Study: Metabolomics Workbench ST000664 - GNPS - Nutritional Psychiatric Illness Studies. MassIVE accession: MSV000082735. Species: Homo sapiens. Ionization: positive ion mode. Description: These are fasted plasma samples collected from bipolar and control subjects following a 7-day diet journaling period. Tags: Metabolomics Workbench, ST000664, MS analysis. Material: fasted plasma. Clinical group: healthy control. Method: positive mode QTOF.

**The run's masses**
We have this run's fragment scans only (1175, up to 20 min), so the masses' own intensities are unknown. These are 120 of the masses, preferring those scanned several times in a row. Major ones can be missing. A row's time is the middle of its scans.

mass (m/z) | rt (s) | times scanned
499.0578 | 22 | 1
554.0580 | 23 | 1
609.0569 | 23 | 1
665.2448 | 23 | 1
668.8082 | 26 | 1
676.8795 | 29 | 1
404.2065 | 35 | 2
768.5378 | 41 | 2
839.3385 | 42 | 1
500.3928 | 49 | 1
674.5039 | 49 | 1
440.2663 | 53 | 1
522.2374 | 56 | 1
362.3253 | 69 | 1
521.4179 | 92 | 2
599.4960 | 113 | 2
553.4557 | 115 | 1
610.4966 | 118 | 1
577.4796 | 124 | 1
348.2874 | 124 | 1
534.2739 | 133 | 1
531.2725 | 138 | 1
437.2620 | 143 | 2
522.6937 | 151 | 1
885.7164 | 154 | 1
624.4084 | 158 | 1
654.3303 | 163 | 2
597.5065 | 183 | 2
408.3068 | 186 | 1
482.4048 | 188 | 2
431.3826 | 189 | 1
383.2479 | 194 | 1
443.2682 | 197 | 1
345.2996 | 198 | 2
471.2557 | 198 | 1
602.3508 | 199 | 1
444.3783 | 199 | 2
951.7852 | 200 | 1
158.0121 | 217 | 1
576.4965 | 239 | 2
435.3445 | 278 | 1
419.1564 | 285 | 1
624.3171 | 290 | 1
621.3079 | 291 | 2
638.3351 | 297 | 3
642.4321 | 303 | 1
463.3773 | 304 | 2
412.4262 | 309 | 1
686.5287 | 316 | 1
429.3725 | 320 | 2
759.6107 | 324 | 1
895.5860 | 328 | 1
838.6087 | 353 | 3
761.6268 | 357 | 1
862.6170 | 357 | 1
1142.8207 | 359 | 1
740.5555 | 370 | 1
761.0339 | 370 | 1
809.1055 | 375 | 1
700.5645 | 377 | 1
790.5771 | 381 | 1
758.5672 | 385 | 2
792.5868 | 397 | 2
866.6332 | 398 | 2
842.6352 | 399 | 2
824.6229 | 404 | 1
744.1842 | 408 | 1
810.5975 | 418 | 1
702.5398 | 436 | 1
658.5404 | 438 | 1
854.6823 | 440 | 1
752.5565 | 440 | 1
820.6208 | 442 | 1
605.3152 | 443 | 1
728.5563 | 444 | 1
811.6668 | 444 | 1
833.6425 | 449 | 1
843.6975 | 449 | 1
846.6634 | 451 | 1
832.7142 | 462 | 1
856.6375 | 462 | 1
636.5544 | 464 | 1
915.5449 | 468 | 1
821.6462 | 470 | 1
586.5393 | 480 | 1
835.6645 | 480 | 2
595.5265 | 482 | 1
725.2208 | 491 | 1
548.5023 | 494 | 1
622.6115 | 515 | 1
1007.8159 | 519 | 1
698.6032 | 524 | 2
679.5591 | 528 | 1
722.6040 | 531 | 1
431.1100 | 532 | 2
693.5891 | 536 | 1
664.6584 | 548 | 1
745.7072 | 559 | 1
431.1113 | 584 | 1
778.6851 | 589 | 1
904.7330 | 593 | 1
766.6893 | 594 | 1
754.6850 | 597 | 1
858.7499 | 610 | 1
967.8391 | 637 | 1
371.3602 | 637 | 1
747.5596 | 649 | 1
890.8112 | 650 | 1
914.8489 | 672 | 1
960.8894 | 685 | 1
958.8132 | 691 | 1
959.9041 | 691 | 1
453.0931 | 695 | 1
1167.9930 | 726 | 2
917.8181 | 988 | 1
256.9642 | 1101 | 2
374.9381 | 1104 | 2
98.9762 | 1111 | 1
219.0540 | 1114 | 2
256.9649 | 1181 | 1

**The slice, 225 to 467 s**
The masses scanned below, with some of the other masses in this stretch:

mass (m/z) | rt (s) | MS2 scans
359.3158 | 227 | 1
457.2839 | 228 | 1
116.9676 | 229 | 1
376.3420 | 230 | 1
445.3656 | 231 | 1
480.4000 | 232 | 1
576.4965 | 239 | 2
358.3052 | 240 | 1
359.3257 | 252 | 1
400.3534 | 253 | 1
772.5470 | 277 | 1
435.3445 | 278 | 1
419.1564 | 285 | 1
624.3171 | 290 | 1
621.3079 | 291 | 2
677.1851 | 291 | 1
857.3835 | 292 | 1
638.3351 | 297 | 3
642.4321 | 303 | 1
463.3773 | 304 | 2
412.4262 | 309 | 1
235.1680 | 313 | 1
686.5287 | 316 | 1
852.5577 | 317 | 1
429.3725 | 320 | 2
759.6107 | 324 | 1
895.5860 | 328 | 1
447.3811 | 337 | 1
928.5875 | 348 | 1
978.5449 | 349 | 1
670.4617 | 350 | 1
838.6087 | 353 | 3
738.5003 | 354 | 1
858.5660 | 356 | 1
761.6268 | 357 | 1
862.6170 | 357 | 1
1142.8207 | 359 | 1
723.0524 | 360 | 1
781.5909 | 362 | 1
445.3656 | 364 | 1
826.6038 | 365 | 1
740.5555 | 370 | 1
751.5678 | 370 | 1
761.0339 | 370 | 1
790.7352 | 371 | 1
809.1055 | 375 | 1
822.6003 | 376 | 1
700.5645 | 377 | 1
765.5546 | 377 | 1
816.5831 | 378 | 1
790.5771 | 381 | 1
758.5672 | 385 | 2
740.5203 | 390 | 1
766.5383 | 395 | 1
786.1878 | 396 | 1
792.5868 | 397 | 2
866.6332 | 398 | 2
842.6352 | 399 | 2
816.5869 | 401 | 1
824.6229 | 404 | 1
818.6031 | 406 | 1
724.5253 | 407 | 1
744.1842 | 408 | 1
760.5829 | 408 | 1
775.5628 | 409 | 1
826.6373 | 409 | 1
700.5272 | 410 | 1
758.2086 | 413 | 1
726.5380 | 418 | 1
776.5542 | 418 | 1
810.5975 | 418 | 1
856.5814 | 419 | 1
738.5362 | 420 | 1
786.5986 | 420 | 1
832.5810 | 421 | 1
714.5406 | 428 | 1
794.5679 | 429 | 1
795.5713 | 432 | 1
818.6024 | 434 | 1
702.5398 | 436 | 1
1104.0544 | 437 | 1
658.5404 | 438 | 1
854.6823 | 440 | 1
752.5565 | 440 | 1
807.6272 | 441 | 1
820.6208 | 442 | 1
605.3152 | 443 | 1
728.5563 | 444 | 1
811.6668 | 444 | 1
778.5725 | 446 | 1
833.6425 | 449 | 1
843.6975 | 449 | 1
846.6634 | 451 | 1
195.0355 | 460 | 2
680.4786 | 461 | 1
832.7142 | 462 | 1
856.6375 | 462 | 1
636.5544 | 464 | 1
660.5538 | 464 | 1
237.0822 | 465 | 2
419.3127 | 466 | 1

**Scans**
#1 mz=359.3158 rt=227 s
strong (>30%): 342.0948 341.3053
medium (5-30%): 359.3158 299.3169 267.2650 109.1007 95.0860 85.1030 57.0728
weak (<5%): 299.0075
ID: Tentatively the lipid MG 18:0 (C21H42O4, [M+H]+). A better scan would help confirm this. Confidence 0.60.
Peak formulas, by exact mass:
- 95.0860 = C7H11+
- 109.1007 = C8H13+
- 341.3053 = C21H41O3+
- 359.3158 = precursor

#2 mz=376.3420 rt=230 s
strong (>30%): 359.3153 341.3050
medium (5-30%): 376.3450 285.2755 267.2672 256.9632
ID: Appears at about the same time as scan 1, and the two masses fit one molecule, C21H42O4, as [M+H]+ there and [M+NH4]+ here. That would make the ion C21H46NO4+.
Peak formulas, by exact mass:
- 267.2672 = C18H35O+
- 341.3050 = C21H41O3+
- 359.3153 = C21H43O4+
- 376.3450 = precursor

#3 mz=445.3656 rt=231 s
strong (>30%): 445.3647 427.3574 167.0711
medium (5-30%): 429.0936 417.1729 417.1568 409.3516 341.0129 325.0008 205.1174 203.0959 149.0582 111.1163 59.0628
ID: The ion is C29H49O3+. Confidence 0.95. Likely class: Steroids and steroid derivatives.
Peak formulas, by exact mass:
- 111.1163 = C8H15+
- 167.0711 = C9H11O3+
- 427.3574 = C29H47O2+
- 445.3647 = precursor

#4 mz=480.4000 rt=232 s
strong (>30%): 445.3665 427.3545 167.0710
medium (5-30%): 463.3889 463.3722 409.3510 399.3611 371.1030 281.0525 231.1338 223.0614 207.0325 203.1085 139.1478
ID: Likely formula C29H50O4 ([M+NH4]+, ion C29H54NO4+). Confidence 0.95. Likely class: Prenol lipids.
Peak formulas, by exact mass:
- 139.1478 = C10H19+
- 167.0710 = C9H11O3+
- 399.3611 = C28H47O+
- 427.3545 = C29H47O2+
- 445.3665 = C29H49O3+
Possible structures for C29H50O4 [M+NH4]+ (probability):
- Alpha-Tocospiro A, CC(=O)C1(O)C(C)=C(C)C(=O)C12CCC(C)(CCCC(C)CCCC(C)CCCC(C)C)O2 11%
- Cc1c(C)c2c(c(C(O)O)c1O)CCC(C)(CCCC(C)CCCC(C)CCCC(C)C)O2 8%
- CC1=C(C)C(=O)C2(CCC(C)(O)CCCC(C)CCCC(C)CCCC(C)C)OC2(C)C1=O 5%
- CC1=C(C)C(=O)C(CCC(C)(O)CCCC(C)CCCC(C)CCCC(C)CO)=C(C)C1=O 5%
- none of these 71%

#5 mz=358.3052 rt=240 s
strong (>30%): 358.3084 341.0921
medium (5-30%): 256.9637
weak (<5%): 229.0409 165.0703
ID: The ion is C22H41NNaO+. This ion alone may not settle the call.

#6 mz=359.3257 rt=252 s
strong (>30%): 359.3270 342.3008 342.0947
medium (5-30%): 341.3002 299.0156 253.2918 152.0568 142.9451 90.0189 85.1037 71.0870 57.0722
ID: Likely formula C20H39NO3 ([M+NH4]+, ion C20H43N2O3+).

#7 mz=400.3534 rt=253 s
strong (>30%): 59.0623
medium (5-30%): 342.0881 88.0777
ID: Best ion formula, uncertain: C22H46N3O3+. This ion alone may not settle the call.

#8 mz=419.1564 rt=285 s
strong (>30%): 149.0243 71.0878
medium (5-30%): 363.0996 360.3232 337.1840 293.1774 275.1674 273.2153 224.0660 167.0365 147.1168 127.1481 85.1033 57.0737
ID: Small ions: 147.1168 C11H15+, 127.1481 C9H19+.

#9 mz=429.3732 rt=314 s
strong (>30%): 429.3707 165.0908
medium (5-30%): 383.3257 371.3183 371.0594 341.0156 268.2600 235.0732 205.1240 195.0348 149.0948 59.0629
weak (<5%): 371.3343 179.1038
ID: The ion is C29H49O2+. A better scan would help confirm this. Confidence 0.93.
Peak formulas, by exact mass:
- 165.0908 = C10H13O2+
- 429.3707 = precursor

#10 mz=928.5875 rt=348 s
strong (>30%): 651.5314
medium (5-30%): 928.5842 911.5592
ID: Tentatively the lipid PI 40:6 (C49H83O13P, [M+NH4]+). A better scan would help confirm this. Confidence 0.52.
Peak formulas, by exact mass:
- 911.5592 = C49H84O13P+
- 928.5842 = precursor

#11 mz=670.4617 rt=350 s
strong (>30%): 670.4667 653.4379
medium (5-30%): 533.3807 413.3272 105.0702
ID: Tentatively CCCCCCCCCCCCCCCCCC(=O)OCC(O)C1OC(c2ccc(C)cc2)OC2COC(c3ccc(C)cc3)OC21 or a related isomer (C40H60O7, [M+NH4]+). Confidence 0.59.
Peak formulas, by exact mass:
- 105.0702 = C8H9+
- 413.3272 = C24H45O5+
- 533.3807 = C32H53O6+
- 653.4379 = C40H61O7+
- 670.4667 = precursor

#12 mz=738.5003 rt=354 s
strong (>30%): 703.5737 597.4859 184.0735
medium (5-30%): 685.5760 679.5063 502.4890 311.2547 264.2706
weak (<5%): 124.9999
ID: Best ion formula, uncertain: C41H73NO8P+.

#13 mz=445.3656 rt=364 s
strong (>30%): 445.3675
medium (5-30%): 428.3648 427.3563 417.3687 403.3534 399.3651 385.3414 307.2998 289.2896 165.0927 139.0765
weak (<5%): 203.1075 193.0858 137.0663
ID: Best ion formula, uncertain: C29H49O3+. Confidence 0.83.
Peak formulas, by exact mass:
- 139.0765 = C8H11O2+
- 193.0858 = C11H13O3+
- 203.1075 = C13H15O2+
- 289.2896 = C21H37+
- 307.2998 = C21H39O+
- 399.3651 = C28H47O+
- 427.3563 = C29H47O2+
- 428.3648 = C29H48O2+•
- 445.3675 = precursor
Possible structures for C29H48O3 [M+H]+ (probability):
- CC(=CCC1=C(C)C(=O)C2(C)OC2(C)C1=O)CCCC(C)CCCC(C)CCCC(C)C 6%
- Cc1c(C)c2c(c(C)c1O)CC(=O)C(C)(CCCC(C)CCCC(C)CCCC(C)C)O2 4%
- none of these 90%

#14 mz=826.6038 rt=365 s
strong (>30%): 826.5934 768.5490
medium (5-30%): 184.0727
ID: Best ion formula, uncertain: C45H85N3O8P+. This ion alone may not settle the call. Confidence 0.54.
Peak formulas, by exact mass:
- 768.5490 = C43H79NO8P+

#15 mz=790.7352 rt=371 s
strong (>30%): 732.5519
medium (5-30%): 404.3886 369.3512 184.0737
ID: Best ion formula, uncertain: C54H96NO2+. Some main peaks are unassigned, so the spectrum may be mixed.

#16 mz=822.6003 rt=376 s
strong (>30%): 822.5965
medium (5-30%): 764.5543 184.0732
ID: Best ion formula, uncertain: C47H85NO8P+.
Peak formulas, by exact mass:
- 184.0732 = C5H15NO4P+
- 764.5543 = C44H79NO7P+
- 822.5965 = precursor

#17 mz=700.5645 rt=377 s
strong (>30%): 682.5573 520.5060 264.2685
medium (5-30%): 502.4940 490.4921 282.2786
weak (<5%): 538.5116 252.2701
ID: Tentatively the lipid HexCer 34:1;O2 (C40H77NO8, [M+H]+). Confidence 0.54.
Peak formulas, by exact mass:
- 252.2701 = C17H34N+
- 264.2685 = C18H34N+
- 282.2786 = C18H36NO+
- 520.5060 = C34H66NO2+
- 682.5573 = C40H76NO7+

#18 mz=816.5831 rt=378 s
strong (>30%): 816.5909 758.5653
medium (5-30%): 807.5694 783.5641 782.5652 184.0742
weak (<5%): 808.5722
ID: Tentatively the lipid PC O-40:8 (C48H82NO7P, [M+H]+). A better scan would help confirm this. Confidence 0.66.
Peak formulas, by exact mass:
- 184.0742 = C5H15NO4P+
- 758.5653 = C46H79O6P+•
- 782.5652 = C48H79O6P+•
- 816.5909 = precursor

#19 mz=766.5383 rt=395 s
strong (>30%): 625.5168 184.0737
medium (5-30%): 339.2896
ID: The ion is C43H77NO8P+.

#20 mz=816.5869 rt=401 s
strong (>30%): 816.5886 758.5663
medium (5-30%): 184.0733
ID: Likely the lipid PC O-40:8 (C48H82NO7P, [M+H]+). Confidence 0.73.
Peak formulas, by exact mass:
- 184.0733 = C5H15NO4P+
- 758.5663 = C46H79O6P+•
- 816.5886 = precursor

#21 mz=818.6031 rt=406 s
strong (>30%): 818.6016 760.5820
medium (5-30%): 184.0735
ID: Likely formula C48H84NO7P ([M+H]+, ion C48H85NO7P+). Confidence 0.80.
Peak formulas, by exact mass:
- 184.0735 = C5H15NO4P+
- 760.5820 = C46H81O6P+•
- 818.6016 = precursor

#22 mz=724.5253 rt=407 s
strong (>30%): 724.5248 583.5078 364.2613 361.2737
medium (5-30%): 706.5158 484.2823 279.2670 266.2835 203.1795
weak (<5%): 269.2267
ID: Tentatively the lipid PE O-36:5 (C41H74NO7P, [M+H]+). Confidence 0.59.
Peak formulas, by exact mass:
- 203.1795 = C15H23+
- 266.2835 = C18H36N+
- 269.2267 = C20H29+
- 279.2670 = C19H35O+
- 361.2737 = C23H37O3+
- 484.2823 = C25H43NO6P+
- 583.5078 = C39H67O3+
- 706.5158 = C41H73NO6P+
- 724.5248 = precursor

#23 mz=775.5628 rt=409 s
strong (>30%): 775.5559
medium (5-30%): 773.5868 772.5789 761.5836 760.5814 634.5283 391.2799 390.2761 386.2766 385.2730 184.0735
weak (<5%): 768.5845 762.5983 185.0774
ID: Best ion formula, uncertain: C42H81NO9P+. The selected precursor is its M+1 isotope peak.

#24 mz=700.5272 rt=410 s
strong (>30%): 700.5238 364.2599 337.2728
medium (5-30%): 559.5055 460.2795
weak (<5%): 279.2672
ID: Tentatively the lipid PE O-34:3 (C39H74NO7P, [M+H]+). Confidence 0.58.
Peak formulas, by exact mass:
- 279.2672 = C19H35O+
- 337.2728 = C21H37O3+
- 364.2599 = C18H39NO4P+
- 460.2795 = C23H43NO6P+
- 559.5055 = C37H67O3+
- 700.5238 = precursor

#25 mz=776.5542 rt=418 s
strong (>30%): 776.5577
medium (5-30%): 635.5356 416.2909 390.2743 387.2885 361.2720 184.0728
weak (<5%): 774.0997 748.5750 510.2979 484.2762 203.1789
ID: The ion is C45H79NO7P+. Confidence 0.99. Likely class: Glycerophospholipids.
Peak formulas, by exact mass:
- 184.0728 = C5H15NO4P+
- 203.1789 = C15H23+
- 361.2720 = C23H37O3+
- 387.2885 = C25H39O3+
- 390.2743 = C20H41NO4P+
- 416.2909 = C22H43NO4P+
- 510.2979 = C27H45NO6P+
- 776.5577 = precursor

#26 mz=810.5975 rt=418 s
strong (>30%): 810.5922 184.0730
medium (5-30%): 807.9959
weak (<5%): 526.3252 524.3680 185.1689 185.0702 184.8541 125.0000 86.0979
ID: Fragments are those of a phosphatidylcholine. Mass fits PC 38:4, C46H84NO8P, as [M+H]+.
Peak formulas, by exact mass:
- 125.0000 = C2H6O4P+
- 184.0730 = C5H15NO4P+
- 524.3680 = C26H55NO7P+
- 526.3252 = C28H49NO6P+
- 810.5922 = precursor

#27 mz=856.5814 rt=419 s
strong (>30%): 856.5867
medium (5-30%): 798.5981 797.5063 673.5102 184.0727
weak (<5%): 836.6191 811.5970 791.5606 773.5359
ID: The ion is C48H84NNaO8P+. Confidence 0.91. Likely class: Glycerophospholipids.
Peak formulas, by exact mass:
- 797.5063 = C45H75NaO8P+
- 856.5867 = precursor

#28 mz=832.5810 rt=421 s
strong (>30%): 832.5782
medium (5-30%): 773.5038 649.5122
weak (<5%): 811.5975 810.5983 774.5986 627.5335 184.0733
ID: Appears at about the same time as scan 26, and the two masses fit one molecule, C46H84NO8P, as [M+H]+ there and [M+Na]+ here. The ion is then C46H84NNaO8P+.
Peak formulas, by exact mass:
- 773.5038 = C43H75NaO8P+
- 832.5782 = precursor

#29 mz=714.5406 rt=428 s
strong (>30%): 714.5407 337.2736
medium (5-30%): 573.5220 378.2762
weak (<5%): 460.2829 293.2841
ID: Best ion formula, uncertain: C40H77NO7P+.
Peak formulas, by exact mass:
- 293.2841 = C20H37O+
- 337.2736 = C21H37O3+
- 460.2829 = C23H43NO6P+
- 573.5220 = C38H69O3+
- 714.5407 = precursor

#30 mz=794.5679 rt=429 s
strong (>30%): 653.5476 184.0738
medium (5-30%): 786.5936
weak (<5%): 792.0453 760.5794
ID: Best ion formula, uncertain: C45H81NO8P+.

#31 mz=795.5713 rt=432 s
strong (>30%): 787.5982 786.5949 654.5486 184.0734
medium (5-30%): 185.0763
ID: Best ion formula, uncertain: C45H81NO8P+. The selected precursor is its M+1 isotope peak.

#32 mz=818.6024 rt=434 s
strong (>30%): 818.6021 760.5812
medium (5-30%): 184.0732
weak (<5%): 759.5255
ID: Likely the lipid PC O-40:7 (C48H84NO7P, [M+H]+). Confidence 0.83.
Peak formulas, by exact mass:
- 184.0732 = C5H15NO4P+
- 760.5812 = C46H81O6P+•
- 818.6021 = precursor

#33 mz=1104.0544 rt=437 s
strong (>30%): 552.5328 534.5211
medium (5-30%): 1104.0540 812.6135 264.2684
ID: Best ion formula, uncertain: C70H139N2O6+. Some main peaks are unassigned, so the spectrum may be mixed.

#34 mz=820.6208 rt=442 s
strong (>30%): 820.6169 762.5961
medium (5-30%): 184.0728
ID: Likely formula C48H86NO7P ([M+H]+, ion C48H87NO7P+). Confidence 0.83. Likely class: Glycerophospholipids.
Peak formulas, by exact mass:
- 184.0728 = C5H15NO4P+
- 762.5961 = C46H83O6P+•
- 820.6169 = precursor

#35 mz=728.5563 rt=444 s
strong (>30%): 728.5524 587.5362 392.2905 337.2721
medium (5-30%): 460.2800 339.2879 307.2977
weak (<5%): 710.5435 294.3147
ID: Tentatively the lipid PE O-36:3 (C41H78NO7P, [M+H]+). Confidence 0.52.
Peak formulas, by exact mass:
- 294.3147 = C20H40N+
- 307.2977 = C21H39O+
- 337.2721 = C21H37O3+
- 339.2879 = C21H39O3+
- 392.2905 = C20H43NO4P+
- 460.2800 = C23H43NO6P+
- 587.5362 = C39H71O3+
- 710.5435 = C41H77NO6P+
- 728.5524 = precursor

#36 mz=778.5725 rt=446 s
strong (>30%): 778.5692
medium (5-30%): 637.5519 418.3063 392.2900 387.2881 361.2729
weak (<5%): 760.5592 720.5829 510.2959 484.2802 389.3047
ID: Tentatively the lipid PE O-40:6 (C45H80NO7P, [M+H]+). Confidence 0.55.
Peak formulas, by exact mass:
- 361.2729 = C23H37O3+
- 387.2881 = C25H39O3+
- 389.3047 = C25H41O3+
- 392.2900 = C20H43NO4P+
- 418.3063 = C22H45NO4P+
- 484.2802 = C25H43NO6P+
- 510.2959 = C27H45NO6P+
- 760.5592 = C45H79NO6P+
- 778.5692 = precursor

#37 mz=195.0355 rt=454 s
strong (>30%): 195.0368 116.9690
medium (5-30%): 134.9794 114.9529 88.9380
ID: Reads as inorganic or metal-containing ion. Confidence 0.80.

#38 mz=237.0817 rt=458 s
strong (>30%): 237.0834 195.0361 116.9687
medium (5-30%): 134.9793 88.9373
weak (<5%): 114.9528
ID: Reads as inorganic or metal-containing ion. Confidence 0.93.

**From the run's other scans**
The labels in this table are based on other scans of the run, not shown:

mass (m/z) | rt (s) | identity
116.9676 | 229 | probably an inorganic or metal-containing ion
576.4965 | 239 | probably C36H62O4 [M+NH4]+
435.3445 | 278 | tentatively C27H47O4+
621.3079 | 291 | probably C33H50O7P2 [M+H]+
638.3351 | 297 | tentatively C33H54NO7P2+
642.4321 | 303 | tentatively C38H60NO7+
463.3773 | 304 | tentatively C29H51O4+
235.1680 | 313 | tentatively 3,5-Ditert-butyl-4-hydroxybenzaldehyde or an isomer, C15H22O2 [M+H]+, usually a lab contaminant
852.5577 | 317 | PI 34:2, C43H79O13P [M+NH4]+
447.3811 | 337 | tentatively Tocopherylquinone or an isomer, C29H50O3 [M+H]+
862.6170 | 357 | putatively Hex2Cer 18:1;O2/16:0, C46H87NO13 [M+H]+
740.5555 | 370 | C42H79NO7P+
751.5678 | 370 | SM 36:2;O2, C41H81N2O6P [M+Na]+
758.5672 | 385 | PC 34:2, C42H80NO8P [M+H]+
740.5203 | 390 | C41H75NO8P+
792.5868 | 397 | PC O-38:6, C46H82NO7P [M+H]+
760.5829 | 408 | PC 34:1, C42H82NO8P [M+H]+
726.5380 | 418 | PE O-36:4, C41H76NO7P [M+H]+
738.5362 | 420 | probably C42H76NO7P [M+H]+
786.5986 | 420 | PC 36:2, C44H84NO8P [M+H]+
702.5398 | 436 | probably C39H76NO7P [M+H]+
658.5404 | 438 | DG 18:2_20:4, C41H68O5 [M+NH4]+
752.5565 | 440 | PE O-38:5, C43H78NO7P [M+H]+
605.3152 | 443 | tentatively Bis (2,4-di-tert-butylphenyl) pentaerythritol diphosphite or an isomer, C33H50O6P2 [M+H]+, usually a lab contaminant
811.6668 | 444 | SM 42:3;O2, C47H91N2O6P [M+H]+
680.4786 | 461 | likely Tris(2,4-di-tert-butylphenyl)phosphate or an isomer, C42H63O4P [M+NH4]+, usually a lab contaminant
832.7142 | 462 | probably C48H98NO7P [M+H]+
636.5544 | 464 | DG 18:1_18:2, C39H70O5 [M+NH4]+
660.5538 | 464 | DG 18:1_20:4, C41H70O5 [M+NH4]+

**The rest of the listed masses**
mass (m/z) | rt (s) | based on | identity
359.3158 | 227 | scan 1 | tentatively MG 18:0, C21H42O4 [M+H]+
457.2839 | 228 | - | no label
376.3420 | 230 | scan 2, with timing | probably [M+NH4]+ of the molecule that gives 359.3158 (tentatively MG 18:0)
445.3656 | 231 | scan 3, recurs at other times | C29H49O3+ (perhaps background, or a peak's tail)
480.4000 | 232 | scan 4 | probably C29H50O4 [M+NH4]+
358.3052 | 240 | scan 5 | probably C22H41NNaO+
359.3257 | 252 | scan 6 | probably C20H39NO3 [M+NH4]+
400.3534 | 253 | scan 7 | tentatively C22H46N3O3+
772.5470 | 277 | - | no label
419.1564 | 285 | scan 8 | no label
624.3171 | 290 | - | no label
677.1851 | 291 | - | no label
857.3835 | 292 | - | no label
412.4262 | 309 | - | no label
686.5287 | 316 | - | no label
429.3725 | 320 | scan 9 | probably C29H49O2+
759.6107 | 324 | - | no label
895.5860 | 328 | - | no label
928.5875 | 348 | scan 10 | tentatively PI 40:6, C49H83O13P [M+NH4]+
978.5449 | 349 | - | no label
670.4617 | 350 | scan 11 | tentatively CCCCCCCCCCCCCCCCCC(=O)OCC(O)C1OC(c2ccc(C)cc2)OC2COC(c3ccc(C)cc3)OC21 or an isomer, C40H60O7 [M+NH4]+, usually a lab contaminant
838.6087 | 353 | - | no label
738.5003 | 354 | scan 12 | tentatively C41H73NO8P+
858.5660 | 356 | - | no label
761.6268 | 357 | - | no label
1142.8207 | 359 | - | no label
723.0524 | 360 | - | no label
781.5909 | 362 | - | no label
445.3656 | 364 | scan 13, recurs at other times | tentatively C29H49O3+ (perhaps background, or a peak's tail)
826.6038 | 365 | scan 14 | tentatively C45H85N3O8P+
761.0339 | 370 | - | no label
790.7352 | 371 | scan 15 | tentatively C54H96NO2+ (the spectrum may be mixed)
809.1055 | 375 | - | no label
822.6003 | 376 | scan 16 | tentatively C47H85NO8P+
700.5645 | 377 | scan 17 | tentatively HexCer 34:1;O2, C40H77NO8 [M+H]+
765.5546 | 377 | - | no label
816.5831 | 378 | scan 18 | tentatively PC O-40:8, C48H82NO7P [M+H]+
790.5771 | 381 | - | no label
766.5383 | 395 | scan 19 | probably C43H77NO8P+
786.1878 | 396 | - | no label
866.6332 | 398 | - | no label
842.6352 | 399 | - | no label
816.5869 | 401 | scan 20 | likely PC O-40:8, C48H82NO7P [M+H]+
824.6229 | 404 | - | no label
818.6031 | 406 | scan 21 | probably C48H84NO7P [M+H]+
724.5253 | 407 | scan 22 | tentatively PE O-36:5, C41H74NO7P [M+H]+
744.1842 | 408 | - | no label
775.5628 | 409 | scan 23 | perhaps an isotope peak of C42H81NO9P+
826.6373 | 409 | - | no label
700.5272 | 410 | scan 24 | tentatively PE O-34:3, C39H74NO7P [M+H]+
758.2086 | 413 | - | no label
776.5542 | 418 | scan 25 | C45H79NO7P+
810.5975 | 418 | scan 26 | PC 38:4, C46H84NO8P [M+H]+
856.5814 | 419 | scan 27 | C48H84NNaO8P+
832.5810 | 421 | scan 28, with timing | probably [M+Na]+ of the molecule that gives 810.5975 (PC 38:4)
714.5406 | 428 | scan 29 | tentatively C40H77NO7P+
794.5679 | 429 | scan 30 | tentatively C45H81NO8P+
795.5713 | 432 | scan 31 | perhaps an isotope peak of C45H81NO8P+
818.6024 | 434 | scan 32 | likely PC O-40:7, C48H84NO7P [M+H]+
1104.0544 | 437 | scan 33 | tentatively C70H139N2O6+ (the spectrum may be mixed)
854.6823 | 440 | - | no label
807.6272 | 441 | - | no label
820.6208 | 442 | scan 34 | probably C48H86NO7P [M+H]+
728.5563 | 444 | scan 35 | tentatively PE O-36:3, C41H78NO7P [M+H]+
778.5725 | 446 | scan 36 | tentatively PE O-40:6, C45H80NO7P [M+H]+
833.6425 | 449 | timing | probably [M+Na]+ of the molecule that gives 811.6668 (SM 42:3;O2)
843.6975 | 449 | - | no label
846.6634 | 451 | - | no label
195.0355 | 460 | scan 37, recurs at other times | probably an inorganic or metal-containing ion (perhaps background, or a peak's tail)
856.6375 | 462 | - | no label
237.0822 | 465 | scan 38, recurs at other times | probably an inorganic or metal-containing ion (perhaps background, or a peak's tail)
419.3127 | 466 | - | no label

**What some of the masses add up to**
- At 227 s, 2 masses probably come from one molecule, tentatively MG 18:0 (C21H42O4): 359.3158 [M+H]+ and 376.3420 [M+NH4]+.
- At 418 s, 2 masses probably come from one molecule, PC 38:4 (C46H84NO8P): 810.5975 [M+H]+ and 832.5810 [M+Na]+.
- At 444 s, 2 masses probably come from one molecule, SM 42:3;O2 (C47H91N2O6P): 811.6668 [M+H]+ and 833.6425 [M+Na]+.